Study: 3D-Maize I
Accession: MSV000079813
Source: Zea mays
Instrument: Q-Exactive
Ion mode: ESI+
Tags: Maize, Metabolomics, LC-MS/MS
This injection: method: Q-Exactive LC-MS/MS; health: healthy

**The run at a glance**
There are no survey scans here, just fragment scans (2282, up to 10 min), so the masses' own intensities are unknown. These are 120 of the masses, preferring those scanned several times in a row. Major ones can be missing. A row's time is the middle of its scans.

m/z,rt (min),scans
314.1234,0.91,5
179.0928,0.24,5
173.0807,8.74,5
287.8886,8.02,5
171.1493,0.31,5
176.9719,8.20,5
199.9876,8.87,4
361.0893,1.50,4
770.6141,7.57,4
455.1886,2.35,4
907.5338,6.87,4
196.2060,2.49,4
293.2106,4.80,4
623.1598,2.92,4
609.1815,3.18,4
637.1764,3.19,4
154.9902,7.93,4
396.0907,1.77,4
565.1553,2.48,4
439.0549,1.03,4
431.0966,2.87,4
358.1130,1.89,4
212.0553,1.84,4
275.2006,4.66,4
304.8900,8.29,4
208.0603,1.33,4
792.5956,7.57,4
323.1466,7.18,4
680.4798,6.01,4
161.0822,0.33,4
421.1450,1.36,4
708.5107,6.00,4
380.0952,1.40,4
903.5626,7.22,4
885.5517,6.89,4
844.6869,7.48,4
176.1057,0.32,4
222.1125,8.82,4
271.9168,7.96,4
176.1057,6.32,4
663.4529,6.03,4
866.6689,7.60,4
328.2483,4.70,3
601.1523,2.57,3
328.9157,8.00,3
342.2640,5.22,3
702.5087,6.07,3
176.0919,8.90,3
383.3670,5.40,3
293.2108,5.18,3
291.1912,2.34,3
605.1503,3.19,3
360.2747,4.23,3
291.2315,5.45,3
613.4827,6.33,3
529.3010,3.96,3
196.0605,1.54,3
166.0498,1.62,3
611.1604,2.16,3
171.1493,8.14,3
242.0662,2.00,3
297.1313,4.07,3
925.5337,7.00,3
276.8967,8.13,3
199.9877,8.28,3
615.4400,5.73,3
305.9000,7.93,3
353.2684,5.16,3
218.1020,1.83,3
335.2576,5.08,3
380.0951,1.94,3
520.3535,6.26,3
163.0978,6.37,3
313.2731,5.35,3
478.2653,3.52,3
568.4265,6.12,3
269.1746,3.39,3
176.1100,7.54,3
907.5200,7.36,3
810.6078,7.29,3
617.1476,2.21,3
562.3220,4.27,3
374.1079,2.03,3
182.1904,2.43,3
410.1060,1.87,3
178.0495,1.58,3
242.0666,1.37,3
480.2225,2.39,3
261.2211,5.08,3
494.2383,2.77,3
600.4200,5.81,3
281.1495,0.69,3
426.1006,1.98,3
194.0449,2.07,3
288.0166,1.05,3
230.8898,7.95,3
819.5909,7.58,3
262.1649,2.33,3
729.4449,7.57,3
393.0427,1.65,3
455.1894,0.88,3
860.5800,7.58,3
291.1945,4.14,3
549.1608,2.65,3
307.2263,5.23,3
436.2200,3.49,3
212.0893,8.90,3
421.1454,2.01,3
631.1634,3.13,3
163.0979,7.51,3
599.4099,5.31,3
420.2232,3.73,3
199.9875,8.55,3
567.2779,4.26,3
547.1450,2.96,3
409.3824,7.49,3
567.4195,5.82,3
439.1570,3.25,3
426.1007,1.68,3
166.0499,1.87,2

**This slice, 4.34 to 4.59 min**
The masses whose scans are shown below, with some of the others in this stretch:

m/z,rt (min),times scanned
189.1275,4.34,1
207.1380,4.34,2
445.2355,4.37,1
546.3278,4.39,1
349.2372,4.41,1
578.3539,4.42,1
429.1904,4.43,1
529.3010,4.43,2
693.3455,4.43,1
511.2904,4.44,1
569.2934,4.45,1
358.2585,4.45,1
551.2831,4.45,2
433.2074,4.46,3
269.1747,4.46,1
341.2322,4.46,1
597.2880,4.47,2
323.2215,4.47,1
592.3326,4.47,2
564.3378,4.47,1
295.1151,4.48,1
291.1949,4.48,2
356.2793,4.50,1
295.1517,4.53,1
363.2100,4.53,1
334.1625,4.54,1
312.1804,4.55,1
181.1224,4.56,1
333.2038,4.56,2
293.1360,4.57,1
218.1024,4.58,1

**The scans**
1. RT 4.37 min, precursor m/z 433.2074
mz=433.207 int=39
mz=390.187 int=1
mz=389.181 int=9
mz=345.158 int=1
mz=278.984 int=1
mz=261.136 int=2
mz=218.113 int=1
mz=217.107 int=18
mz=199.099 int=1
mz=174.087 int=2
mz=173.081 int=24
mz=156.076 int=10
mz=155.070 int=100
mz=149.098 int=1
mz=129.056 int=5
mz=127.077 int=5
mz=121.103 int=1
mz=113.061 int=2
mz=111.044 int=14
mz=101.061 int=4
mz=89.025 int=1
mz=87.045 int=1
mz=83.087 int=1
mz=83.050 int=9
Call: Tentatively 1,4,7,14,17,20-hexaoxacyclohexacosane-8,13,21,26-tetrone, O=C1CCCCC(=O)OCCOCCOC(=O)CCCCC(=O)OCCOCCO1 (C20H32O10, [M+H]+). Likely class: Carboxylic acids and derivatives.
Possible structures for C20H32O10 [M+H]+ (probability): 1,4,7,14,17,20-hexaoxacyclohexacosane-8,13,21,26-tetrone, O=C1CCCCC(=O)OCCOCCOC(=O)CCCCC(=O)OCCOCCO1 0.67 | none of these 0.33
Assigned peaks: 83.050 C5H7O+ | 111.044 C6H7O2+ | 155.070 C8H11O3+ | 173.081 C8H13O4+ | 217.107 C10H17O5+ | 389.181 C18H29O9+ | 433.207 precursor

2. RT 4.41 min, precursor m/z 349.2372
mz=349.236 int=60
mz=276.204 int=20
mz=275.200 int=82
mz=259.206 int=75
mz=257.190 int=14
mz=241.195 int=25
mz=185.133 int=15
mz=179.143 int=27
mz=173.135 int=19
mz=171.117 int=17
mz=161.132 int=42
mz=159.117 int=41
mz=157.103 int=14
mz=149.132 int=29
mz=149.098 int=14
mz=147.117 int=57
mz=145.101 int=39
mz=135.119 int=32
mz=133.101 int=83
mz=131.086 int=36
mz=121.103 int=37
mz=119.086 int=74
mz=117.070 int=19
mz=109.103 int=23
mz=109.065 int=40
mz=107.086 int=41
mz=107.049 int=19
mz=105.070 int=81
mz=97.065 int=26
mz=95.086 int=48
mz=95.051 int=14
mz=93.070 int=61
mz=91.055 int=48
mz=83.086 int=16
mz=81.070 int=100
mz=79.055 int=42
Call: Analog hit: FA 18:2;O3 | [M+H-2H2O]+ | delta +56.0262 | +C3H4O. 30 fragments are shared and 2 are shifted. Ion formula C21H33O4+. The scaffold is a hypothesis.
Assigned peaks: 79.055 C6H7+ | 81.070 C6H9+ | 83.086 C6H11+ | 91.055 C7H7+ | 93.070 C7H9+ | 95.086 C7H11+ | 97.065 C6H9O+ | 105.070 C8H9+ | 107.049 C7H7O+ | 107.086 C8H11+ | 109.065 C7H9O+ | 117.070 C9H9+ | 119.086 C9H11+ | 131.086 C10H11+ | 133.101 C10H13+ | 145.101 C11H13+ | 147.117 C11H15+ | 149.132 C11H17+ | 159.117 C12H15+ | 161.132 C12H17+ | 171.117 C13H15+ | 179.143 C12H19O+ | 257.190 C18H25O+ | 275.200 C18H27O2+ | 349.236 precursor

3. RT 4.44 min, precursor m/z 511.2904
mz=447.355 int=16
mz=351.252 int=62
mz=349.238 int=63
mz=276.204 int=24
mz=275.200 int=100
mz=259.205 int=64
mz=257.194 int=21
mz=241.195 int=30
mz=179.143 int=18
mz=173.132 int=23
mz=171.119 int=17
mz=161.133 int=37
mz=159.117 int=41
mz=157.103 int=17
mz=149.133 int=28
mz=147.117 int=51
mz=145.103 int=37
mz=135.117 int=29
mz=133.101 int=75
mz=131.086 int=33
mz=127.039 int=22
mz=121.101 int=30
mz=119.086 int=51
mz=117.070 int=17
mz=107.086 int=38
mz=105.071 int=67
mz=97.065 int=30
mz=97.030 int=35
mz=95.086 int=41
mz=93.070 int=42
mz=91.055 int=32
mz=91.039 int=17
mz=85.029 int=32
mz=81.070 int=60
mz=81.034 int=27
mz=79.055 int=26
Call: Ion formula C27H43O9+; adduct and structure open.
Assigned peaks: 79.055 C6H7+ | 81.034 C5H5O+ | 81.070 C6H9+ | 85.029 C4H5O2+ | 91.039 C3H7O3+ | 91.055 C7H7+ | 93.070 C7H9+ | 95.086 C7H11+ | 97.065 C6H9O+ | 107.086 C8H11+ | 117.070 C9H9+ | 119.086 C9H11+ | 127.039 C6H7O3+ | 131.086 C10H11+ | 133.101 C10H13+ | 135.117 C10H15+ | 147.117 C11H15+ | 149.133 C11H17+ | 159.117 C12H15+ | 161.133 C12H17+ | 173.132 C13H17+ | 179.143 C12H19O+ | 241.195 C18H25+ | 259.205 C18H27O+ | 275.200 C18H27O2+ | 349.238 C21H33O4+ | 351.252 C21H35O4+

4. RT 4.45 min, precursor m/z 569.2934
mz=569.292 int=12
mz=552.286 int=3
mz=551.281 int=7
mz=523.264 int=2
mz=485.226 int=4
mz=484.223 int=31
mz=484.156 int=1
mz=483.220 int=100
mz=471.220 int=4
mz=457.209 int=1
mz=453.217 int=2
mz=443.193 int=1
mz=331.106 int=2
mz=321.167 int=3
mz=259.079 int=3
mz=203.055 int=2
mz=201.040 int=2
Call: Ion C27H46NaO11+, likely [M+Na]+ of C27H46O11; structure open.
Assigned peaks: 483.220 C22H36NaO10+ | 569.292 precursor

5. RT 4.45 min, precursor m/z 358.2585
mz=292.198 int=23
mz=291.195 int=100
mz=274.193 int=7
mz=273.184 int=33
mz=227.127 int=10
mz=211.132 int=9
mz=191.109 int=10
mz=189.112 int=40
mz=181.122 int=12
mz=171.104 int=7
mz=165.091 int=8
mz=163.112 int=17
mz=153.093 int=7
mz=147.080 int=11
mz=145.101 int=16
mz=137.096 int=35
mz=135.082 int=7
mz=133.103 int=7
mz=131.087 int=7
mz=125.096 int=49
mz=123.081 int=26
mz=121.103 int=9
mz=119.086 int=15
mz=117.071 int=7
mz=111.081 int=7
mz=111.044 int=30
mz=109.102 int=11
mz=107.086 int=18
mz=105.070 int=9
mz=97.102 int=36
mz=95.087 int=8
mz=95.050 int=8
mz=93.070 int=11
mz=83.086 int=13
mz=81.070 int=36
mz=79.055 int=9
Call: Ion C19H36NO5+, likely [M+NH4]+ of C19H32O5; structure open.
Assigned peaks: 79.055 C6H7+ | 81.070 C6H9+ | 83.086 C6H11+ | 93.070 C7H9+ | 95.050 C6H7O+ | 97.102 C7H13+ | 105.070 C8H9+ | 107.086 C8H11+ | 109.102 C8H13+ | 111.044 C6H7O2+ | 111.081 C7H11O+ | 119.086 C9H11+ | 123.081 C8H11O+ | 125.096 C8H13O+ | 137.096 C9H13O+ | 145.101 C11H13+ | 147.080 C10H11O+ | 163.112 C11H15O+ | 165.091 C10H13O2+ | 181.122 C11H17O2+ | 189.112 C9H17O4+ | 227.127 C12H19O4+ | 273.184 C18H25O2+ | 291.195 C18H27O3+

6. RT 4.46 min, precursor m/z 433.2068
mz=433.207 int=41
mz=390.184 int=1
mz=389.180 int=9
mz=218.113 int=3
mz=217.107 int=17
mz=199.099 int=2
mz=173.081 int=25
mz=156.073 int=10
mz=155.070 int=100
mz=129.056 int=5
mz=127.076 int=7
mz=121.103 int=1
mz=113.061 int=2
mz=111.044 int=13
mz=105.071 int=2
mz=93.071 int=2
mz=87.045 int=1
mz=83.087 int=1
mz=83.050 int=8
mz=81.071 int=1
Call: Tentatively 1,4,7,14,17,20-hexaoxacyclohexacosane-8,13,21,26-tetrone, O=C1CCCCC(=O)OCCOCCOC(=O)CCCCC(=O)OCCOCCO1 (C20H32O10, [M+H]+). Likely class: Carboxylic acids and derivatives.
Possible structures for C20H32O10 [M+H]+ (probability): 1,4,7,14,17,20-hexaoxacyclohexacosane-8,13,21,26-tetrone, O=C1CCCCC(=O)OCCOCCOC(=O)CCCCC(=O)OCCOCCO1 0.67 | none of these 0.33
Assigned peaks: 83.050 C5H7O+ | 111.044 C6H7O2+ | 127.076 C7H11O2+ | 155.070 C8H11O3+ | 173.081 C8H13O4+ | 217.107 C10H17O5+ | 389.180 C18H29O9+ | 433.207 precursor

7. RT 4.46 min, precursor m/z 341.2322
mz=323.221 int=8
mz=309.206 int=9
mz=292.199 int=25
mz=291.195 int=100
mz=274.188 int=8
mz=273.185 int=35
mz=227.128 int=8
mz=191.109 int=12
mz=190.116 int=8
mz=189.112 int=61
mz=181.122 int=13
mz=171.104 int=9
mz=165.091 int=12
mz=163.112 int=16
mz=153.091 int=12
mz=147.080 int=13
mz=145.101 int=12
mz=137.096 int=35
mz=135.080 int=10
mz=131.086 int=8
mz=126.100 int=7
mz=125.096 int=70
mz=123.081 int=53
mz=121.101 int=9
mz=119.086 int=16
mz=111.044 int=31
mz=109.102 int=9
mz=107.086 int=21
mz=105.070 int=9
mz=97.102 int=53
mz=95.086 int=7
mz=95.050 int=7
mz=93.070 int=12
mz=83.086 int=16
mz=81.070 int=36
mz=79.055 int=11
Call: Comes out with scan 5, and together they fit one molecule, C19H32O5, as [M+NH4]+ there and [M+H]+ here. That would make the ion C19H33O5+.
Assigned peaks: 79.055 C6H7+ | 81.070 C6H9+ | 83.086 C6H11+ | 93.070 C7H9+ | 95.050 C6H7O+ | 95.086 C7H11+ | 97.102 C7H13+ | 105.070 C8H9+ | 107.086 C8H11+ | 109.102 C8H13+ | 111.044 C6H7O2+ | 119.086 C9H11+ | 123.081 C8H11O+ | 125.096 C8H13O+ | 131.086 C10H11+ | 135.080 C9H11O+ | 137.096 C9H13O+ | 145.101 C11H13+ | 147.080 C10H11O+ | 153.091 C9H13O2+ | 163.112 C11H15O+ | 165.091 C10H13O2+ | 181.122 C11H17O2+ | 189.112 C9H17O4+ | 227.128 C12H19O4+ | 273.185 C18H25O2+ | 291.195 C18H27O3+ | 309.206 C18H29O4+

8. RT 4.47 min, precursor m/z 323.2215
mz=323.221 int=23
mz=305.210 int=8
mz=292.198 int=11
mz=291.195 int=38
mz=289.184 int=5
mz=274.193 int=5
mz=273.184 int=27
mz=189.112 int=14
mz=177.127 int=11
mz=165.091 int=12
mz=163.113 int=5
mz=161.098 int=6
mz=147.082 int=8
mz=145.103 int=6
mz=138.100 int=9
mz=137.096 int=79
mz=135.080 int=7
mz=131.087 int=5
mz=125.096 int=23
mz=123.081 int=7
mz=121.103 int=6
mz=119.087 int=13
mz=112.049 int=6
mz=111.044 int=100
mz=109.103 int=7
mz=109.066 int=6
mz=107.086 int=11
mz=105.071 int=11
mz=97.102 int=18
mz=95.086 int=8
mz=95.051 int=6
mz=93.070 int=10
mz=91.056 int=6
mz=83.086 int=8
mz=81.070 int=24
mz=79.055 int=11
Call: Elutes with scan 5, and together they fit one molecule, C19H32O5, as [M+NH4]+ there and [M+H-H2O]+ here. From this scan alone: A weak lead: FA 18:4;O2 methyl ester, C19H30O4, [M+H]+.
Assigned peaks: 79.055 C6H7+ | 81.070 C6H9+ | 83.086 C6H11+ | 93.070 C7H9+ | 95.086 C7H11+ | 97.102 C7H13+ | 107.086 C8H11+ | 111.044 C6H7O2+ | 123.081 C8H11O+ | 125.096 C8H13O+ | 135.080 C9H11O+ | 137.096 C9H13O+ | 165.091 C10H13O2+ | 177.127 C12H17O+ | 189.112 C9H17O4+ | 273.184 C18H25O2+ | 291.195 C18H27O3+ | 323.221 precursor

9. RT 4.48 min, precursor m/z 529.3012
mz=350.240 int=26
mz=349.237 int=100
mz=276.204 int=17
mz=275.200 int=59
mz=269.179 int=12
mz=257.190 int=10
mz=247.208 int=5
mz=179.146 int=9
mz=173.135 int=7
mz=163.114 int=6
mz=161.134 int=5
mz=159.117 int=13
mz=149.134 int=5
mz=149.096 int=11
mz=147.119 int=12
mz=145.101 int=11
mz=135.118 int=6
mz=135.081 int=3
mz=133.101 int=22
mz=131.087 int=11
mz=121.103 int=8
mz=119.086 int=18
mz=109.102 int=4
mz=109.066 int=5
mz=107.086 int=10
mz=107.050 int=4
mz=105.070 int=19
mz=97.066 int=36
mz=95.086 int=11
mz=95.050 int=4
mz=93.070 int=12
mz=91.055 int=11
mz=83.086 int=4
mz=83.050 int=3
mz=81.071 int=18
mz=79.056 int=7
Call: Tentative composition C27H45O10+.
Assigned peaks: 81.071 C6H9+ | 91.055 C7H7+ | 93.070 C7H9+ | 95.086 C7H11+ | 105.070 C8H9+ | 107.086 C8H11+ | 109.102 C8H13+ | 119.086 C9H11+ | 133.101 C10H13+ | 145.101 C11H13+ | 149.096 C10H13O+ | 159.117 C12H15+ | 257.190 C18H25O+ | 275.200 C18H27O2+ | 349.237 C21H33O4+

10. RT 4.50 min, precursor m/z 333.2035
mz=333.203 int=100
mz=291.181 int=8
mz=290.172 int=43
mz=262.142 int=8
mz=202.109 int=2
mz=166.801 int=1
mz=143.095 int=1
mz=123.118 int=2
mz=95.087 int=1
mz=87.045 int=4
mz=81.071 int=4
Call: Ion formula C18H30NaO4+; adduct and structure open. Another ion of the same compound would help confirm this.

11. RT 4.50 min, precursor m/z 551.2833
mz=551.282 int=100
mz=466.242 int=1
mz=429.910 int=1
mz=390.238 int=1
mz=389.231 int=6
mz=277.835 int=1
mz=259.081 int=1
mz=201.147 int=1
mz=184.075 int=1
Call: Tentative composition C27H44NaO10+.
Possible structures for C27H44O10 [M+Na]+ (probability): CCC=CCC1C(=O)C=CC1CCCCCCCC(=O)OCC(O)COC1OC(CO)C(O)C(O)C1O 0.27 | CCC=CCC1C(=O)C=CC1CCCCCCCC(=O)OC(CO)COC1OC(CO)C(O)C(O)C1O (in silico) 0.03 | none of these 0.70
Assigned peaks: 259.081 C11H15O7+ | 389.231 C21H34NaO5+ | 390.238 C21H35NaO5+• | 551.282 precursor

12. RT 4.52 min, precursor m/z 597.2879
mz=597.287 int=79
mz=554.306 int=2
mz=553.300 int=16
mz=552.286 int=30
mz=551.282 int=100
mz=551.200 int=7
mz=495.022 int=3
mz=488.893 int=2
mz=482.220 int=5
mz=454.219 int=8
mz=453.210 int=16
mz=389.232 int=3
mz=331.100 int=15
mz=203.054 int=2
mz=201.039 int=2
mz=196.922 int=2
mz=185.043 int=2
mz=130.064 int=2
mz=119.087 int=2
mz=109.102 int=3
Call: Mass differences fit CO2 to 553.300, CH2O2 to 551.282. No confident formula. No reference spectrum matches.

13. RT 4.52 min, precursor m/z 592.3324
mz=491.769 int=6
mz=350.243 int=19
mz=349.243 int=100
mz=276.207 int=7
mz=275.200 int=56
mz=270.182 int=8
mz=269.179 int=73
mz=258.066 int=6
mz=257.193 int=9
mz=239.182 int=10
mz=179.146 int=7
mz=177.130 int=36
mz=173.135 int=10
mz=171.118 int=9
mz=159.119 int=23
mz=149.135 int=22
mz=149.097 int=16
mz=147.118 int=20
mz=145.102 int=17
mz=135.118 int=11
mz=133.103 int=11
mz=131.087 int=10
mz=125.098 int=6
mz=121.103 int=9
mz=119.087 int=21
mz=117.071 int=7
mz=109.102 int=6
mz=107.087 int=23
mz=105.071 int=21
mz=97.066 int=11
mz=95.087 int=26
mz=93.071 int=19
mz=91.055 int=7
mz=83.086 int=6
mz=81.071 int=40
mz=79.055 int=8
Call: Small ions: 145.102 C11H13+, 109.102 C8H13+, 83.086 C6H11+. No confident formula. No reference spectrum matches.

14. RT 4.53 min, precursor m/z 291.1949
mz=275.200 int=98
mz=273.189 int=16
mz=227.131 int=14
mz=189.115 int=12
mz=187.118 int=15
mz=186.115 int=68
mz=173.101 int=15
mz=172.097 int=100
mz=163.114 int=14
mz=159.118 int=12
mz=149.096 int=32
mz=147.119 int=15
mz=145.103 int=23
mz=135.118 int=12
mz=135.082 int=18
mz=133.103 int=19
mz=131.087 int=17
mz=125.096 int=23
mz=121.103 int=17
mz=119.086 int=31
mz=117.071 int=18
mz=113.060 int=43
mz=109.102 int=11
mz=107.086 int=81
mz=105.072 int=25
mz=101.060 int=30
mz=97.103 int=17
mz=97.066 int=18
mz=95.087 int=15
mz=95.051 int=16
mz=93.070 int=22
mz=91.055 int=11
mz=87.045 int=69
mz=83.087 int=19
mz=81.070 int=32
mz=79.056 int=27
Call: Small ions: 159.118 C12H15+, 125.096 C8H13O+, 119.086 C9H11+, 113.060 C6H9O2+, 107.086 C8H11+, 101.060 C5H9O2+, 93.070 C7H9+, 87.045 C4H7O2+, 81.070 C6H9+. No confident formula. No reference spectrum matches.

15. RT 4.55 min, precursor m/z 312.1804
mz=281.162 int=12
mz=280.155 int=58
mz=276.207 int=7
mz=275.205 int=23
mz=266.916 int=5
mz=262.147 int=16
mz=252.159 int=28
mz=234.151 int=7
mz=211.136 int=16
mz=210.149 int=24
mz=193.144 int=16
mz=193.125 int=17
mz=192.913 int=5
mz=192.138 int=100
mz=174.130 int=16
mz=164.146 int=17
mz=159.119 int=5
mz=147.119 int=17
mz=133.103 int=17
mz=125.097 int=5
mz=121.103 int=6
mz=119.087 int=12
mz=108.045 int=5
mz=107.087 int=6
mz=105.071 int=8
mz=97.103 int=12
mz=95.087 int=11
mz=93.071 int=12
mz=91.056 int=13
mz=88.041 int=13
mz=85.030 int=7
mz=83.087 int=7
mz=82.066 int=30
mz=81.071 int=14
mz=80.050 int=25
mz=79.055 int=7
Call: Tentative composition C16H26NO5+.
Assigned peaks: 80.050 C5H6N+ | 82.066 C5H8N+ | 83.087 C6H11+ | 85.030 C4H5O2+ | 95.087 C7H11+ | 105.071 C8H9+ | 108.045 C6H6NO+ | 125.097 C8H13O+ | 192.138 C12H18NO+ | 210.149 C12H20NO2+ | 211.136 C15H17N+• | 252.159 C14H22NO3+ | 280.155 C15H22NO4+ | 281.162 C15H23NO4+•

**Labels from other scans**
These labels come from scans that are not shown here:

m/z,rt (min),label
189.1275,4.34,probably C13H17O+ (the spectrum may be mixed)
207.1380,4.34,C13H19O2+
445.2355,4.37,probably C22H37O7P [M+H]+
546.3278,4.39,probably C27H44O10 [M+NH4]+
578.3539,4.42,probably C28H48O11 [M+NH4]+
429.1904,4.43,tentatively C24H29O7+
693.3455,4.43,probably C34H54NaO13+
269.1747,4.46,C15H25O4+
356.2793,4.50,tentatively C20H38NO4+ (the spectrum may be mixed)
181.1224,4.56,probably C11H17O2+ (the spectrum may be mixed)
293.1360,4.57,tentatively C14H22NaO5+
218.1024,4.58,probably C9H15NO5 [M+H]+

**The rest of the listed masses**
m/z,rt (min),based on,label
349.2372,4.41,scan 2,C21H33O4+
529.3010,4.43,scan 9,tentatively C27H45O10+
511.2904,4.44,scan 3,C27H43O9+
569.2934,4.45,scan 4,probably C27H46O11 [M+Na]+
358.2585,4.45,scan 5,probably C19H32O5 [M+NH4]+
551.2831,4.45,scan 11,tentatively C27H44NaO10+
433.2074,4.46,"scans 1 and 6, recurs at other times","tentatively 1,4,7,14,17,20-hexaoxacyclohexacosane-8,13,21,26-tetrone, C20H32O10 [M+H]+, usually a lab contaminant (perhaps background, or a peak's tail)"
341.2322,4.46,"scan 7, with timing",probably [M+H]+ of the molecule that gives 358.2585 (C19H32O5)
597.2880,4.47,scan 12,unknown
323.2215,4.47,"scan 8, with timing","tentatively FA 18:4;O2 methyl ester, C19H30O4 [M+H]+, though it may just be [M+H-H2O]+ of the molecule that gives 358.2585 (C19H32O5)"
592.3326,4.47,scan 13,unknown
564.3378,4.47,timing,probably [M+NH4]+ of the molecule that gives 569.2934 (C27H46O11)
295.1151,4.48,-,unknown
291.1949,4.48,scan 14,unknown
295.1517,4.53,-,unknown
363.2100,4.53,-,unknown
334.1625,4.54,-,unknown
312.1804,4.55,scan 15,tentatively C16H26NO5+
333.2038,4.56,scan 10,probably C18H30NaO4+

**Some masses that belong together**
- At 4.45 min, 2 masses probably come from one molecule, C27H46O11: 569.2934 [M+Na]+ and 564.3378 [M+NH4]+.
- At 4.45 min, 2 masses probably come from one molecule, C19H32O5: 358.2585 [M+NH4]+ and 341.2322 [M+H]+.